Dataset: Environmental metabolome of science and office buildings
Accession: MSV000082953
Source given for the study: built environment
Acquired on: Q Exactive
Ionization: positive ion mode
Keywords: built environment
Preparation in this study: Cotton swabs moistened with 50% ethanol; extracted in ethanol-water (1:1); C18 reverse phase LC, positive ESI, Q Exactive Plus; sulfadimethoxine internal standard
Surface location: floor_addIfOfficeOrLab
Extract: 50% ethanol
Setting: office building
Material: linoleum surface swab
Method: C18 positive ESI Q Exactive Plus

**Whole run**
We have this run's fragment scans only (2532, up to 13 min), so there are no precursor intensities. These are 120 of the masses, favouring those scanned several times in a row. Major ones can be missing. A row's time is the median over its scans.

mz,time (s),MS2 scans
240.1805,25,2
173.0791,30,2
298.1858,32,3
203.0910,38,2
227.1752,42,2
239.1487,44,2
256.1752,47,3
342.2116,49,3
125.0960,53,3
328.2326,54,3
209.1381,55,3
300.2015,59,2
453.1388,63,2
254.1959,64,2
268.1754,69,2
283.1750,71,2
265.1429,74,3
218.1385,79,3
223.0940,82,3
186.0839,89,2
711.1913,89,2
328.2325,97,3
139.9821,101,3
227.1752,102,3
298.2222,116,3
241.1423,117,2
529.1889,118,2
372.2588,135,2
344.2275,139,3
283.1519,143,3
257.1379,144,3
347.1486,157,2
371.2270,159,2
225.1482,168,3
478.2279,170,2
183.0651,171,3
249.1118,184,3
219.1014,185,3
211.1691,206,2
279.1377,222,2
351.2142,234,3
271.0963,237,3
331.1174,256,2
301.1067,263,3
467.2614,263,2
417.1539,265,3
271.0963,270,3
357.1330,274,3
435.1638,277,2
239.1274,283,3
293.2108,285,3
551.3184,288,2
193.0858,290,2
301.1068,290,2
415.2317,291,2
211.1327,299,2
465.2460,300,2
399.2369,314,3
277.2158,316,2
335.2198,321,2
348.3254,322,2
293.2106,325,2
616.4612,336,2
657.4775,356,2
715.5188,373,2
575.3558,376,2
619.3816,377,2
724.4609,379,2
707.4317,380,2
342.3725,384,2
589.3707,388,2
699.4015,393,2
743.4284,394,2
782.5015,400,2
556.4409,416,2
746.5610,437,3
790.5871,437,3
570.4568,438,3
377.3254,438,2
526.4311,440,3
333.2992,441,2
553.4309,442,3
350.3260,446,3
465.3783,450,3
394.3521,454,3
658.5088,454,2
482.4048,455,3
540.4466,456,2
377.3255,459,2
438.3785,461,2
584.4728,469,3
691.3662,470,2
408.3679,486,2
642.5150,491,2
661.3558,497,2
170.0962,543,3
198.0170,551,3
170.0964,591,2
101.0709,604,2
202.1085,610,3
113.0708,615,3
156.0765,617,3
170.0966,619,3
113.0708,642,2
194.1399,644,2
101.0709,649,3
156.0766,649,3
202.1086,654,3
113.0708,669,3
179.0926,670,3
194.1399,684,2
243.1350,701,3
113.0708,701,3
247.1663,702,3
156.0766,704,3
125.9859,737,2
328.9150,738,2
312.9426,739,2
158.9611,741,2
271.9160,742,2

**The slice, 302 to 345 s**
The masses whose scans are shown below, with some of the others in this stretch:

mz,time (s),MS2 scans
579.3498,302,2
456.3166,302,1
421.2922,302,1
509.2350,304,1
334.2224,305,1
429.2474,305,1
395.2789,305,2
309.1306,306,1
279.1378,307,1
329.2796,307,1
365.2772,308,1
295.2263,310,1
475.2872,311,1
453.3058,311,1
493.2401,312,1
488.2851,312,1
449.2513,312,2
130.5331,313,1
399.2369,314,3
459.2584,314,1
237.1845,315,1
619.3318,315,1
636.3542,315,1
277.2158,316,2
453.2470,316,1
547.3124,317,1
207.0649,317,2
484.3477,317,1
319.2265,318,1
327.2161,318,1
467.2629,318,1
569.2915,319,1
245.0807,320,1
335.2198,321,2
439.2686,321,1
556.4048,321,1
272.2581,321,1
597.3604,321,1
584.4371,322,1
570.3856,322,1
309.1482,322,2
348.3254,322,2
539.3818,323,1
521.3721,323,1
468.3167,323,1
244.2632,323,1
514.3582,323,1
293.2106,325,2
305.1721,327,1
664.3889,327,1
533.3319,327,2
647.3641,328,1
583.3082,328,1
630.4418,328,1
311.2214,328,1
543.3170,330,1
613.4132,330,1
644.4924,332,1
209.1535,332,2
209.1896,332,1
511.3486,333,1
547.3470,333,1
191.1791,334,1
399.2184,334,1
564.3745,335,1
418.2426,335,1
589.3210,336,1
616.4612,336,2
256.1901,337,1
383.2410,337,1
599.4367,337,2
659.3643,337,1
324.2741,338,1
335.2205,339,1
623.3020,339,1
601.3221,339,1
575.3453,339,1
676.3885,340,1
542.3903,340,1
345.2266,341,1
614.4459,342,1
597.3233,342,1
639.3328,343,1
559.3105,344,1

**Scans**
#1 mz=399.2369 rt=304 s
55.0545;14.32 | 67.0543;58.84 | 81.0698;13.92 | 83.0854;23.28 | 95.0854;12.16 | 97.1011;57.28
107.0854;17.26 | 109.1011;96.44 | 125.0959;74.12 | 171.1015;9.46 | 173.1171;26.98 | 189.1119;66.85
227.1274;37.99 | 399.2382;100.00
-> Ion C21H35O7+, likely [M+H]+ of C21H34O7; structure open. Confidence 0.72.
Annotated peaks: 399.2382 C21H35O7+ (precursor); 227.1274 C12H19O4+; 189.1119 C9H17O4+; 173.1171 C9H17O3+; 171.1015 C9H15O3+; 125.0959 C8H13O+; 109.1011 C8H13+; 107.0854 C8H11+; 97.1011 C7H13+; 95.0854 C7H11+; 83.0854 C6H11+; 81.0698 C6H9+; 67.0543 C5H7+; 55.0545 C4H7+

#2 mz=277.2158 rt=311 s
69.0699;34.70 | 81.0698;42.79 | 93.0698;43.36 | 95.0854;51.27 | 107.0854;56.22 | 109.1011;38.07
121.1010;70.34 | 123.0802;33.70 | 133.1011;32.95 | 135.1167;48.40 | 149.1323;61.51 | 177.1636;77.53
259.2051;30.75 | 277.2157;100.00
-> The ion is C18H29O2+. Confidence 1.00. Likely class: Prenol lipids.
Annotated peaks: 277.2157 C18H29O2+ (precursor); 259.2051 C18H27O+; 177.1636 C13H21+; 149.1323 C11H17+; 135.1167 C10H15+; 133.1011 C10H13+; 123.0802 C8H11O+; 121.1010 C9H13+; 109.1011 C8H13+; 107.0854 C8H11+; 95.0854 C7H11+; 93.0698 C7H9+; 81.0698 C6H9+; 69.0699 C5H9+

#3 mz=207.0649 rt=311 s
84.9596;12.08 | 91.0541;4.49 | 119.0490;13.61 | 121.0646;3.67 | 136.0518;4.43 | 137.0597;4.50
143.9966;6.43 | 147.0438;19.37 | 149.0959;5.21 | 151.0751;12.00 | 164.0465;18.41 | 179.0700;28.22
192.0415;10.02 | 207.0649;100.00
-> The ion is C11H11O4+. Confidence 1.00.
Annotated peaks: 207.0649 C11H11O4+ (precursor); 192.0415 C10H8O4+•; 179.0700 C10H11O3+; 164.0465 C9H8O3+•; 151.0751 C9H11O2+; 147.0438 C9H7O2+; 137.0597 C8H9O2+; 136.0518 C8H8O2+•; 121.0646 C8H9O+; 119.0490 C8H7O+; 91.0541 C7H7+

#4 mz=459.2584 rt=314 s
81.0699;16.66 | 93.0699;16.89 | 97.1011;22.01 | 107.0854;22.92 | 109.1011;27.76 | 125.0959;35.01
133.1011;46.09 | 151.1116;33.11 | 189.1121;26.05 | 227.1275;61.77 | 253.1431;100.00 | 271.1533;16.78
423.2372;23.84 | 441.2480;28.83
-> The ion is C23H39O9+. Confidence 0.96.
Annotated peaks: 441.2480 C23H37O8+; 423.2372 C23H35O7+; 271.1533 C14H23O5+; 253.1431 C14H21O4+; 227.1275 C12H19O4+; 189.1121 C9H17O4+; 151.1116 C10H15O+; 133.1011 C10H13+; 125.0959 C8H13O+; 109.1011 C8H13+; 107.0854 C8H11+; 97.1011 C7H13+; 93.0699 C7H9+; 81.0699 C6H9+

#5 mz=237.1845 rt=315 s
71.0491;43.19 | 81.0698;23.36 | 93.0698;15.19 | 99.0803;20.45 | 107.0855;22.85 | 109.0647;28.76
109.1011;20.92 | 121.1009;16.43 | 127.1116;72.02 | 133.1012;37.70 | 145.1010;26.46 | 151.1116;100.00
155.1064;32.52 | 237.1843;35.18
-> The ion is C15H25O2+. Confidence 1.00.
Annotated peaks: 237.1843 C15H25O2+ (precursor); 155.1064 C9H15O2+; 151.1116 C10H15O+; 133.1012 C10H13+; 127.1116 C8H15O+; 121.1009 C9H13+; 109.1011 C8H13+; 109.0647 C7H9O+; 107.0855 C8H11+; 99.0803 C6H11O+; 93.0698 C7H9+; 81.0698 C6H9+; 71.0491 C4H7O+

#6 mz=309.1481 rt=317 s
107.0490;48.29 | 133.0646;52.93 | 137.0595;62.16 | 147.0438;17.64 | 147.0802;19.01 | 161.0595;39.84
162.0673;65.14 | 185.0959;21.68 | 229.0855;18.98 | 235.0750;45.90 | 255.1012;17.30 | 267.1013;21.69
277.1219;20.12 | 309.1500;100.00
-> The ion is C20H21O3+. Confidence 0.98.
Annotated peaks: 309.1500 C20H21O3+ (precursor); 277.1219 C19H17O2+; 267.1013 C17H15O3+; 255.1012 C16H15O3+; 235.0750 C16H11O2+; 229.0855 C14H13O3+; 185.0959 C13H13O+; 162.0673 C10H10O2+•; 161.0595 C10H9O2+; 147.0802 C10H11O+; 147.0438 C9H7O2+; 137.0595 C8H9O2+; 133.0646 C9H9O+; 107.0490 C7H7O+

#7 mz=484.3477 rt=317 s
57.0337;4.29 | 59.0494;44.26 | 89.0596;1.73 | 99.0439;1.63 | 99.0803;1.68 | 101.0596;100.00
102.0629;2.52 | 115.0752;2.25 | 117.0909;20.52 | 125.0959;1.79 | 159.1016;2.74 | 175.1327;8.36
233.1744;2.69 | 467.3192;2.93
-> Ion C23H50NO9+, likely [M+NH4]+ of C23H46O9; structure open. Confidence 0.90.
Annotated peaks: 175.1327 C9H19O3+; 117.0909 C6H13O2+; 101.0596 C5H9O2+; 59.0494 C3H7O+; 57.0337 C3H5O+

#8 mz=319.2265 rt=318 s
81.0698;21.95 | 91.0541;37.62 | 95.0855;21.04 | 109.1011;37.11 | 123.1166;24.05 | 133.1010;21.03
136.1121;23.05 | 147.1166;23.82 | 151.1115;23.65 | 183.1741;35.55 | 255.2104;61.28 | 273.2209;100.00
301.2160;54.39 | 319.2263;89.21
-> The ion is C20H31O3+. Confidence 1.00. Likely class: Prenol lipids.
Annotated peaks: 319.2263 C20H31O3+ (precursor); 301.2160 C20H29O2+; 273.2209 C19H29O+; 255.2104 C19H27+; 183.1741 C12H23O+; 151.1115 C10H15O+; 147.1166 C11H15+; 133.1010 C10H13+; 123.1166 C9H15+; 109.1011 C8H13+; 95.0855 C7H11+; 91.0541 C7H7+; 81.0698 C6H9+

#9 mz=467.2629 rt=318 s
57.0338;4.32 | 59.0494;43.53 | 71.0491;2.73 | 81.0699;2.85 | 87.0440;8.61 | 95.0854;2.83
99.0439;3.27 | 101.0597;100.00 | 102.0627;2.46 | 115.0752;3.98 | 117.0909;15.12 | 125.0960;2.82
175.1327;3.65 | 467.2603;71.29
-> Candidate ion formulas, none certain: C25H39O8+, score 0.75. Assuming C25H39O8+: peaks explained: 117.0909 C6H13O2+, 101.0597 C5H9O2+, 87.0440 C4H7O2+, 59.0494 C3H7O+, 57.0338 C3H5O+. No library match.

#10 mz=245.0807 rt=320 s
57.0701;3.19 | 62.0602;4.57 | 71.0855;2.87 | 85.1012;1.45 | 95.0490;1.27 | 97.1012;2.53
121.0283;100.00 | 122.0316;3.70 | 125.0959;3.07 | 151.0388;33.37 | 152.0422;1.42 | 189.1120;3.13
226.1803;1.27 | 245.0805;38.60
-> Level 2: Dioxybenzone | C14H12O4 | [M+H]+ | COc1ccc(C(=O)c2ccccc2O)c(O)c1. Compound class: Benzenoids > Benzene and substituted derivatives.
Annotated peaks: 245.0805 C14H13O4+ (precursor); 151.0388 C8H7O3+ from *C(=O)c1ccc(OC)cc1O; 121.0283 C7H5O2+; 95.0490 C6H7O+ from *c1ccccc1O

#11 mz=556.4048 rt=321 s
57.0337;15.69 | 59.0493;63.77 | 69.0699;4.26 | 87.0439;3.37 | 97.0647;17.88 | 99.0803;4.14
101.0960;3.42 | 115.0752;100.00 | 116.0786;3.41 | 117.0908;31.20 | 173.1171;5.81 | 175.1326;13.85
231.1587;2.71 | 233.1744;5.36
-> Ion C27H58NO10+, likely [M+NH4]+ of C27H54O10; structure open. Confidence 0.94. Likely class: Organooxygen compounds.
Candidates for C27H54O10 [M+NH4]+, with the chance of each: CC(O)COC(C)COC(C)COC(C)COC(C)COC(C)COC(C)COC(C)COCC1CO1 (in silico): 0.11; CC(CO)OCC(C)OCC(C)OCC(C)OCC(C)OCC(C)OCC(C)OCC(C)OCC1CO1 (in silico): 0.03; other: 0.86
Annotated peaks: 233.1744 C12H25O4+; 175.1326 C9H19O3+; 173.1171 C9H17O3+; 117.0908 C6H13O2+; 115.0752 C6H11O2+; 99.0803 C6H11O+; 97.0647 C6H9O+; 69.0699 C5H9+; 59.0493 C3H7O+; 57.0337 C3H5O+

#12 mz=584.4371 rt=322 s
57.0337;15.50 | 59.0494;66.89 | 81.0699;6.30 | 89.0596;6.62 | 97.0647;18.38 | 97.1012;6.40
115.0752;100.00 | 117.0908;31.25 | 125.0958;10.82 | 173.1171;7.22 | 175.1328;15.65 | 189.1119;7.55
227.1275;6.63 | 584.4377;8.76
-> Ion formula probably C29H62NO10+. The call may need more than this one scan. Confidence 0.53.
Annotated peaks: 584.4377 C29H62NO10+ (precursor); 227.1275 C12H19O4+; 189.1119 C9H17O4+; 175.1328 C9H19O3+; 173.1171 C9H17O3+; 125.0958 C8H13O+; 117.0908 C6H13O2+; 115.0752 C6H11O2+; 97.1012 C7H13+; 97.0647 C6H9O+; 89.0596 C4H9O2+; 81.0699 C6H9+; 59.0494 C3H7O+; 57.0337 C3H5O+

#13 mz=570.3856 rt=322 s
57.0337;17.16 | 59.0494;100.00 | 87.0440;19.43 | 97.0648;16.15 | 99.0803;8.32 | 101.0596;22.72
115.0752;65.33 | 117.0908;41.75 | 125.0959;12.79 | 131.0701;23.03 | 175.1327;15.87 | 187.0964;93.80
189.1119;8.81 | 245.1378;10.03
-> Low-mass fragments fit 131.0701 C6H11O3+, 125.0959 C8H13O+, 117.0908 C6H13O2+, 115.0752 C6H11O2+, 101.0596 C5H9O2+, 99.0803 C6H11O+, 97.0648 C6H9O+, 87.0440 C4H7O2+, 59.0494 C3H7O+, 57.0337 C3H5O+. Formula: undetermined. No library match.

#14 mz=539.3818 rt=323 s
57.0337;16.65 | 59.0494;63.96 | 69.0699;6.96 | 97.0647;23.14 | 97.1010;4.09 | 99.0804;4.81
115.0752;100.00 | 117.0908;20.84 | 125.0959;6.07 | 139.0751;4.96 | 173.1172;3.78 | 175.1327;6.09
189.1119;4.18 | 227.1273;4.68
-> Low-mass fragments fit 125.0959 C8H13O+, 117.0908 C6H13O2+, 115.0752 C6H11O2+, 97.0647 C6H9O+, 69.0699 C5H9+, 59.0494 C3H7O+, 57.0337 C3H5O+. Formula: undetermined. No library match.

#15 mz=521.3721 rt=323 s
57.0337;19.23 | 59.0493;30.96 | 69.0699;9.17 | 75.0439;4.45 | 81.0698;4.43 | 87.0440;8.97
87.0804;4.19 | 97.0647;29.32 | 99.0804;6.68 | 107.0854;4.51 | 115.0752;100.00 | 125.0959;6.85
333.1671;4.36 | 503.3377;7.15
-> Low-mass fragments fit 125.0959 C8H13O+, 115.0752 C6H11O2+, 99.0804 C6H11O+, 97.0647 C6H9O+, 87.0440 C4H7O2+, 69.0699 C5H9+, 59.0493 C3H7O+, 57.0337 C3H5O+. Formula: undetermined. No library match.

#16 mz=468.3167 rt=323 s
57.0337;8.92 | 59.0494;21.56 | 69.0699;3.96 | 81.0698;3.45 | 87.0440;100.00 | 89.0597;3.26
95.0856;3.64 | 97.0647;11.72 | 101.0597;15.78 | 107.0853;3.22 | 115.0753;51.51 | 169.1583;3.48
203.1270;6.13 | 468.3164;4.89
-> Ion C22H46NO9+, likely [M+NH4]+ of C22H42O9; structure open. Confidence 0.71.
Annotated peaks: 468.3164 C22H46NO9+ (precursor); 203.1270 C10H19O4+; 115.0753 C6H11O2+; 101.0597 C5H9O2+; 97.0647 C6H9O+; 87.0440 C4H7O2+; 59.0494 C3H7O+; 57.0337 C3H5O+

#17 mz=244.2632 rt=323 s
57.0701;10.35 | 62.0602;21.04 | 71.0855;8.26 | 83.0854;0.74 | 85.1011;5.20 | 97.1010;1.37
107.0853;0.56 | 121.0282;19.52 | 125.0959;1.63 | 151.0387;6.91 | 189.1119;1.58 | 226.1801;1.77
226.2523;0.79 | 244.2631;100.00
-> Ion C15H34NO+, likely [M+H]+ of C15H33NO; structure open. Confidence 0.96.
Candidates for C15H33NO [M+H]+, with the chance of each: 2-(tridecan-2-ylamino)ethanol, CCCCCCCCCCCC(C)NCCO: 0.19; other: 0.81
Annotated peaks: 244.2631 C15H34NO+ (precursor); 97.1010 C7H13+; 85.1011 C6H13+; 71.0855 C5H11+; 62.0602 C2H8NO+; 57.0701 C4H9+

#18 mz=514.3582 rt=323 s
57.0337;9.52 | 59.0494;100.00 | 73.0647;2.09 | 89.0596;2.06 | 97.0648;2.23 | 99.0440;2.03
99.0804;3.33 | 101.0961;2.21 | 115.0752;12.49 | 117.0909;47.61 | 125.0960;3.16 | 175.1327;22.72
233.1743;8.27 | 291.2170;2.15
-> Candidate ion formulas, none certain: C24H52NO10+, score 0.58. Top candidate: [M+NH4]+ of C24H48O10. Assuming C24H52NO10+: assigned ions: 233.1743 C12H25O4+, 175.1327 C9H19O3+, 117.0909 C6H13O2+, 115.0752 C6H11O2+, 59.0494 C3H7O+, 57.0337 C3H5O+. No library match.

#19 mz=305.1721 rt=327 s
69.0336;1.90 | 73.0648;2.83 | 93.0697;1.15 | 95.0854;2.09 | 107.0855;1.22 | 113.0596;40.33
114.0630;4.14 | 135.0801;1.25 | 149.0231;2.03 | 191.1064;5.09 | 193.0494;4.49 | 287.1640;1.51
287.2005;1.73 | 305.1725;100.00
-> Ion formula probably C16H26NaO4+. Confidence 0.60.
Annotated peaks: 305.1725 C16H26NaO4+ (precursor); 191.1064 C12H15O2+; 113.0596 C6H9O2+; 95.0854 C7H11+; 73.0648 C4H9O+; 69.0336 C4H5O+

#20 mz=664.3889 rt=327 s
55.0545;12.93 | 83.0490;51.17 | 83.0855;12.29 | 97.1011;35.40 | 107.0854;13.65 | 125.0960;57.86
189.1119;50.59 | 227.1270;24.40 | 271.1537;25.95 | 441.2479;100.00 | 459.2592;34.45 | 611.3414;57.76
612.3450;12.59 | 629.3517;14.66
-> Ion C32H58NO13+, likely [M+NH4]+ of C32H54O13; structure open. Confidence 0.93.
Candidates for C32H54O13 [M+NH4]+, with the chance of each: O=C(O)CCCCCCCC(=O)OCC(CO)(COC(=O)CCCCCCCC(=O)O)COC(=O)CCCCCCCC(=O)O (in silico): 0.15; other: 0.85
Annotated peaks: 629.3517 C32H53O12+; 611.3414 C32H51O11+; 459.2592 C23H39O9+; 441.2479 C23H37O8+; 271.1537 C14H23O5+; 227.1270 C12H19O4+; 189.1119 C9H17O4+; 125.0960 C8H13O+; 107.0854 C8H11+; 97.1011 C7H13+; 83.0855 C6H11+; 83.0490 C5H7O+; 55.0545 C4H7+

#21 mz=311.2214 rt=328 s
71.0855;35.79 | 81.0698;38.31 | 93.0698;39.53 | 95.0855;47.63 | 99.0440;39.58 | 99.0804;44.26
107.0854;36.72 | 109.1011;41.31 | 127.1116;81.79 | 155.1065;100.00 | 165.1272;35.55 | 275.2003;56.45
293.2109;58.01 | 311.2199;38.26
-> The ion is C18H31O4+. Confidence 1.00.
Annotated peaks: 311.2199 C18H31O4+ (precursor); 293.2109 C18H29O3+; 275.2003 C18H27O2+; 165.1272 C11H17O+; 155.1065 C9H15O2+; 127.1116 C8H15O+; 109.1011 C8H13+; 107.0854 C8H11+; 99.0804 C6H11O+; 99.0440 C5H7O2+; 95.0855 C7H11+; 93.0698 C7H9+; 81.0698 C6H9+; 71.0855 C5H11+

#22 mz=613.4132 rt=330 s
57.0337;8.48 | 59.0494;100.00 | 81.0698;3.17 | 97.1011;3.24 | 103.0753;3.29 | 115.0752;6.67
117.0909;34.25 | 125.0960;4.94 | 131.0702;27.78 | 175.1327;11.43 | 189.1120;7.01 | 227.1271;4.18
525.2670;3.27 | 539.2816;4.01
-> Ion C30H61O12+, likely [M+H]+ of C30H60O12; structure open. Confidence 0.87.
Candidates for C30H60O12 [M+H]+, with the chance of each: CC(O)COC(C)COC(C)COC(C)COC(C)COC(C)COC(C)COC(C)COC(C)COCCC(=O)O: 0.16; CC(O)COC(C)COC(C)COC(C)COC(C)COC(C)COC(C)COC(C)COC(C)COC(C)C(=O)O (in silico): 0.08; other: 0.76
Annotated peaks: 227.1271 C12H19O4+; 189.1120 C9H17O4+; 175.1327 C9H19O3+; 131.0702 C6H11O3+; 125.0960 C8H13O+; 117.0909 C6H13O2+; 115.0752 C6H11O2+; 59.0494 C3H7O+; 57.0337 C3H5O+

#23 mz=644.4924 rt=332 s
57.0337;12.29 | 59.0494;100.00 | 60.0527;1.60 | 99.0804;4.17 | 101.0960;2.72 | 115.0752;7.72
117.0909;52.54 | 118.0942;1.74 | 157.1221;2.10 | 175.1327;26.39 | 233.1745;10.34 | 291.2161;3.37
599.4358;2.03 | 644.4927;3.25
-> [M+NH4]+ of C32H66O11; best candidate, uncertain: CCOC(C)COC(C)COC(C)COC(C)COC(C)COC(C)COC(C)COC(C)COC(C)COC(C)CO. Confidence 0.61. Likely class: Organooxygen compounds.
Candidates for C32H66O11 [M+NH4]+, with the chance of each: CCOC(C)COC(C)COC(C)COC(C)COC(C)COC(C)COC(C)COC(C)COC(C)COC(C)CO: 0.61; other: 0.39
Annotated peaks: 644.4927 C32H70NO11+ (precursor); 233.1745 C12H25O4+; 175.1327 C9H19O3+; 117.0909 C6H13O2+; 115.0752 C6H11O2+; 99.0804 C6H11O+; 59.0494 C3H7O+; 57.0337 C3H5O+

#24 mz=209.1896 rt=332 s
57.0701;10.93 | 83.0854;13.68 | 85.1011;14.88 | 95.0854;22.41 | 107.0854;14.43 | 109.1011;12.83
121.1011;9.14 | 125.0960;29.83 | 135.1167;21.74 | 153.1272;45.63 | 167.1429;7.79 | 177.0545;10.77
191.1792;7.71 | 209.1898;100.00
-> The ion is C14H25O+. Confidence 1.00.
Annotated peaks: 209.1898 C14H25O+ (precursor); 191.1792 C14H23+; 167.1429 C11H19O+; 153.1272 C10H17O+; 135.1167 C10H15+; 125.0960 C8H13O+; 121.1011 C9H13+; 109.1011 C8H13+; 107.0854 C8H11+; 95.0854 C7H11+; 85.1011 C6H13+; 83.0854 C6H11+; 57.0701 C4H9+

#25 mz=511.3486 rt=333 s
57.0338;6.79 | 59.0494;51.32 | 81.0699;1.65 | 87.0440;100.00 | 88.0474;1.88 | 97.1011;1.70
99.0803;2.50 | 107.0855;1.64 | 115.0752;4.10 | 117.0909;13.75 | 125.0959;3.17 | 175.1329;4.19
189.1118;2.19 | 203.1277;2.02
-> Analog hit: PPG (9) | CC(O)COC(C)COC(C)COC(C)COC(C)COC(C)COC(C)COC(C)COC(C)CO | [M+H]+ | delta -30.0470 | -C2H6. Ion C25H51O10+, neutral C25H50O10. The link is tentative.
Annotated peaks: 203.1277 C10H19O4+; 175.1329 C9H19O3+; 117.0909 C6H13O2+; 115.0752 C6H11O2+; 99.0803 C6H11O+; 87.0440 C4H7O2+; 59.0494 C3H7O+; 57.0338 C3H5O+

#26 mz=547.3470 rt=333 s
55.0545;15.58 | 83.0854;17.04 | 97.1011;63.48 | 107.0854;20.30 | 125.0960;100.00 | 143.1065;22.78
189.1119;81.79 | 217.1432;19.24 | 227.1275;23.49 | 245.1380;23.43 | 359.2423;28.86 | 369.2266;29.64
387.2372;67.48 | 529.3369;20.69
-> Ion C28H51O10+, likely [M+H]+ of C28H50O10; structure open. Confidence 0.85.
Annotated peaks: 529.3369 C28H49O9+; 387.2372 C20H35O7+; 369.2266 C20H33O6+; 359.2423 C19H35O6+; 245.1380 C12H21O5+; 227.1275 C12H19O4+; 217.1432 C11H21O4+; 189.1119 C9H17O4+; 143.1065 C8H15O2+; 125.0960 C8H13O+; 107.0854 C8H11+; 97.1011 C7H13+; 83.0854 C6H11+; 55.0545 C4H7+

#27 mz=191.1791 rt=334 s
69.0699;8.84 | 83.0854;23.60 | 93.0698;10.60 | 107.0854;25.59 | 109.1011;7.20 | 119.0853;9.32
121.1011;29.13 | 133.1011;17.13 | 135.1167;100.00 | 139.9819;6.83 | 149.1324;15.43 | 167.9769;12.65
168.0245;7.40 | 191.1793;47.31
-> The ion is C14H23+. Confidence 1.00.
Annotated peaks: 191.1793 C14H23+ (precursor); 149.1324 C11H17+; 135.1167 C10H15+; 133.1011 C10H13+; 121.1011 C9H13+; 119.0853 C9H11+; 109.1011 C8H13+; 107.0854 C8H11+; 93.0698 C7H9+; 83.0854 C6H11+; 69.0699 C5H9+

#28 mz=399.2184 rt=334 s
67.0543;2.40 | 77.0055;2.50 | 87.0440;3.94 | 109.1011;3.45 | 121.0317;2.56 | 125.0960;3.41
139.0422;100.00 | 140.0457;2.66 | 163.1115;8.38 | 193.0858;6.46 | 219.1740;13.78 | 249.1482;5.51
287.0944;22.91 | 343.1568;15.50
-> Mass differences fit C4H8 to 343.1568. Low-mass fragments fit 163.1115 C11H15O+. Candidate ion formulas, none certain: C21H35O5S+, score 0.19. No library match.

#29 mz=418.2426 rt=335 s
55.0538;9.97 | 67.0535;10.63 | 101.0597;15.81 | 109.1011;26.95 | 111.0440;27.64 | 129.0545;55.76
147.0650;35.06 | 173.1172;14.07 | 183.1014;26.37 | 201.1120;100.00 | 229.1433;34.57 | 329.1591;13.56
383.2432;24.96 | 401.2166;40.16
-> Ion formula probably C20H36NO8+. This scan alone may not settle the call. Confidence 0.88.
Annotated peaks: 401.2166 C20H33O8+; 329.1591 C16H25O7+; 229.1433 C12H21O4+; 201.1120 C10H17O4+; 183.1014 C10H15O3+; 173.1172 C9H17O3+; 147.0650 C6H11O4+; 129.0545 C6H9O3+; 111.0440 C6H7O2+; 109.1011 C8H13+; 101.0597 C5H9O2+; 67.0535 C5H7+; 55.0538 C4H7+

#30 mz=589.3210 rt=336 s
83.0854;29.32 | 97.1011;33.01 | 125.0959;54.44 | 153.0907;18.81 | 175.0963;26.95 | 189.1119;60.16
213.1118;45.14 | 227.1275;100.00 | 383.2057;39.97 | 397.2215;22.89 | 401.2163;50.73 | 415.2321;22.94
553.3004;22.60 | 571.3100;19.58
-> The ion is C29H49O12+. Confidence 1.00. Likely class: Glycerolipids.
Annotated peaks: 571.3100 C29H47O11+; 553.3004 C29H45O10+; 415.2321 C21H35O8+; 401.2163 C20H33O8+; 397.2215 C21H33O7+; 383.2057 C20H31O7+; 227.1275 C12H19O4+; 213.1118 C11H17O4+; 189.1119 C9H17O4+; 175.0963 C8H15O4+; 153.0907 C9H13O2+; 125.0959 C8H13O+; 97.1011 C7H13+; 83.0854 C6H11+

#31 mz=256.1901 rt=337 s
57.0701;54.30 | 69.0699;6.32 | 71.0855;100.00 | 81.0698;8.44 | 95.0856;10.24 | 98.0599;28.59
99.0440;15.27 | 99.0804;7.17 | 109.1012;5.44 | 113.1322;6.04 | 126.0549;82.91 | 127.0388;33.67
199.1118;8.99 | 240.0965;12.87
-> Ion C14H26NO3+, likely [M+H]+ of C14H25NO3; structure open. Confidence 0.92.
Annotated peaks: 127.0388 C6H7O3+; 126.0549 C6H8NO2+; 113.1322 C8H17+; 109.1012 C8H13+; 99.0804 C6H11O+; 99.0440 C5H7O2+; 98.0599 C5H8NO+; 95.0856 C7H11+; 81.0698 C6H9+; 71.0855 C5H11+; 69.0699 C5H9+; 57.0701 C4H9+

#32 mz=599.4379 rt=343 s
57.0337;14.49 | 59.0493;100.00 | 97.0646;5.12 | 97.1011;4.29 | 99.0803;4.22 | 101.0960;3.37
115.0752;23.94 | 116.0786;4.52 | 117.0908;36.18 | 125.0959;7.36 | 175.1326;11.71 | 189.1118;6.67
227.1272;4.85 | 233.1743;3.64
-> C30H62O11, [M+H]+: PPG (10) or an isomer (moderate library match). CC(O)COC(C)COC(C)COC(C)COC(C)COC(C)COC(C)COC(C)COC(C)COC(C)CO. Belongs to Organooxygen compounds.
Annotated peaks: 233.1743 C12H25O4+; 175.1326 C9H19O3+; 117.0908 C6H13O2+; 115.0752 C6H11O2+; 101.0960 C6H13O+; 99.0803 C6H11O+; 59.0493 C3H7O+; 57.0337 C3H5O+

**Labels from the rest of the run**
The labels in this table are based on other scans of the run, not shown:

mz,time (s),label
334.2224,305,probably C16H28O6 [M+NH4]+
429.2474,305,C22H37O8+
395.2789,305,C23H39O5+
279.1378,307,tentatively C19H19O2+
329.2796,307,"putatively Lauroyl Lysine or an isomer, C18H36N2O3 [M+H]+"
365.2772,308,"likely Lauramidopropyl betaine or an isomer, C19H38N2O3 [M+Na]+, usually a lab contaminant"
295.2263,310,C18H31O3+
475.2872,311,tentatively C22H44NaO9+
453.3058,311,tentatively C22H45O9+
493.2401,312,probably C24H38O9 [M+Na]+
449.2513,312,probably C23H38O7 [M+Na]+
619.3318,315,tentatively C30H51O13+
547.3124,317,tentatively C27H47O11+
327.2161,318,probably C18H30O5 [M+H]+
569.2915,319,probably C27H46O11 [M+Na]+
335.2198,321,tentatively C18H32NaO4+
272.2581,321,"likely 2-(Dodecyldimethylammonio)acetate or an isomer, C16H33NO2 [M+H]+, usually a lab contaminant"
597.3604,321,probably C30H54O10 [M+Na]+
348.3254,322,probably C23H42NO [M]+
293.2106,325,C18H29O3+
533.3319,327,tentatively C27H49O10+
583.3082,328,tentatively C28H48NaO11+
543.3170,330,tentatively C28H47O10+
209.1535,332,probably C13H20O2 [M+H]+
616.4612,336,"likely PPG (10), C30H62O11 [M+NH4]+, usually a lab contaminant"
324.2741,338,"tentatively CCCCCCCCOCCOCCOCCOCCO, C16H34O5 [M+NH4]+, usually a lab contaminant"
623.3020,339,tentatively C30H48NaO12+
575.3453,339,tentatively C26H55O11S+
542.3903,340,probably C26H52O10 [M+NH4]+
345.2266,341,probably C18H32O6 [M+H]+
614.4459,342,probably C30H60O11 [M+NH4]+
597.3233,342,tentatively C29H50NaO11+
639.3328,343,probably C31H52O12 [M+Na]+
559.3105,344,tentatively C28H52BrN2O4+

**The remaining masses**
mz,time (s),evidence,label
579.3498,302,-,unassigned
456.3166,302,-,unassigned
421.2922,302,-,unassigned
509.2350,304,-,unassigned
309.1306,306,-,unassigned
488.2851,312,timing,probably [M+NH4]+ of the molecule that gives 493.2401 (C24H38O9)
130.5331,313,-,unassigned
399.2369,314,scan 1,probably C21H34O7 [M+H]+
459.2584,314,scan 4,C23H39O9+
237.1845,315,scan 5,C15H25O2+
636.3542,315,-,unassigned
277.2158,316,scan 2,C18H29O2+
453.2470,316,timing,probably [M+H-H2O]+ of the molecule that gives 493.2401 (C24H38O9)
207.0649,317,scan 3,C11H11O4+
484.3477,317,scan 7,probably C23H46O9 [M+NH4]+
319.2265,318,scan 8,C20H31O3+
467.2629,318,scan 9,unassigned
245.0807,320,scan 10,"putatively Dioxybenzone, C14H12O4 [M+H]+"
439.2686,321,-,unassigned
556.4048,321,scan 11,probably C27H54O10 [M+NH4]+
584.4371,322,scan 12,tentatively C29H62NO10+
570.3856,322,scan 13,unassigned
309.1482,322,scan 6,C20H21O3+
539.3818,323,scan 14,unassigned
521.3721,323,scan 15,unassigned
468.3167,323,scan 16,probably C22H42O9 [M+NH4]+
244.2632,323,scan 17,probably C15H33NO [M+H]+
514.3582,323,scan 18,unassigned
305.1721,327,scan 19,tentatively C16H26NaO4+
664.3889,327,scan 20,probably C32H54O13 [M+NH4]+
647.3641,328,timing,probably [M+H]+ of the molecule that gives 664.3889 (C32H54O13)
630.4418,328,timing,probably [M+NH4]+ of the molecule that gives 613.4132 (C30H60O12)
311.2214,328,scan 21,C18H31O4+
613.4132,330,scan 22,probably C30H60O12 [M+H]+
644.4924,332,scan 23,"tentatively CCOC(C)COC(C)COC(C)COC(C)COC(C)COC(C)COC(C)COC(C)COC(C)COC(C)CO, C32H66O11 [M+NH4]+, usually a lab contaminant"
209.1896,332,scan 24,C14H25O+
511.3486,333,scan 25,probably C25H50O10 [M+H]+
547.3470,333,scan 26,probably C28H50O10 [M+H]+
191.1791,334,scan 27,C14H23+
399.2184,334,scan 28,unassigned
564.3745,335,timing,probably [M+NH4]+ of the molecule that gives 547.3470 (C28H50O10)
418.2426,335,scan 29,tentatively C20H36NO8+
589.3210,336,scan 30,C29H49O12+
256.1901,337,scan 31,probably C14H25NO3 [M+H]+
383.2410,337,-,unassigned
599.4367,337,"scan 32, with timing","probably [M+H]+ of the molecule that gives 616.4612 (likely PPG (10)), usually a lab contaminant"
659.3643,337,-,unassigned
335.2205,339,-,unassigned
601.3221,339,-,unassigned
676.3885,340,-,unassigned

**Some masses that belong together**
- At 312 s, 3 masses probably come from one molecule, C24H38O9: 493.2401 [M+Na]+, 488.2851 [M+NH4]+ and 453.2470 [M+H-H2O]+.
- At 327 s, 2 masses probably come from one molecule, C32H54O13: 664.3889 [M+NH4]+ and 647.3641 [M+H]+.
- At 330 s, 2 masses probably come from one molecule, C30H60O12: 613.4132 [M+H]+ and 630.4418 [M+NH4]+.
- At 333 s, 2 masses probably come from one molecule, C28H50O10: 547.3470 [M+H]+ and 564.3745 [M+NH4]+.
- At 336 s, 2 masses probably come from one molecule, likely PPG (10) (C30H62O11), usually a lab contaminant: 616.4612 [M+NH4]+ and 599.4367 [M+H]+.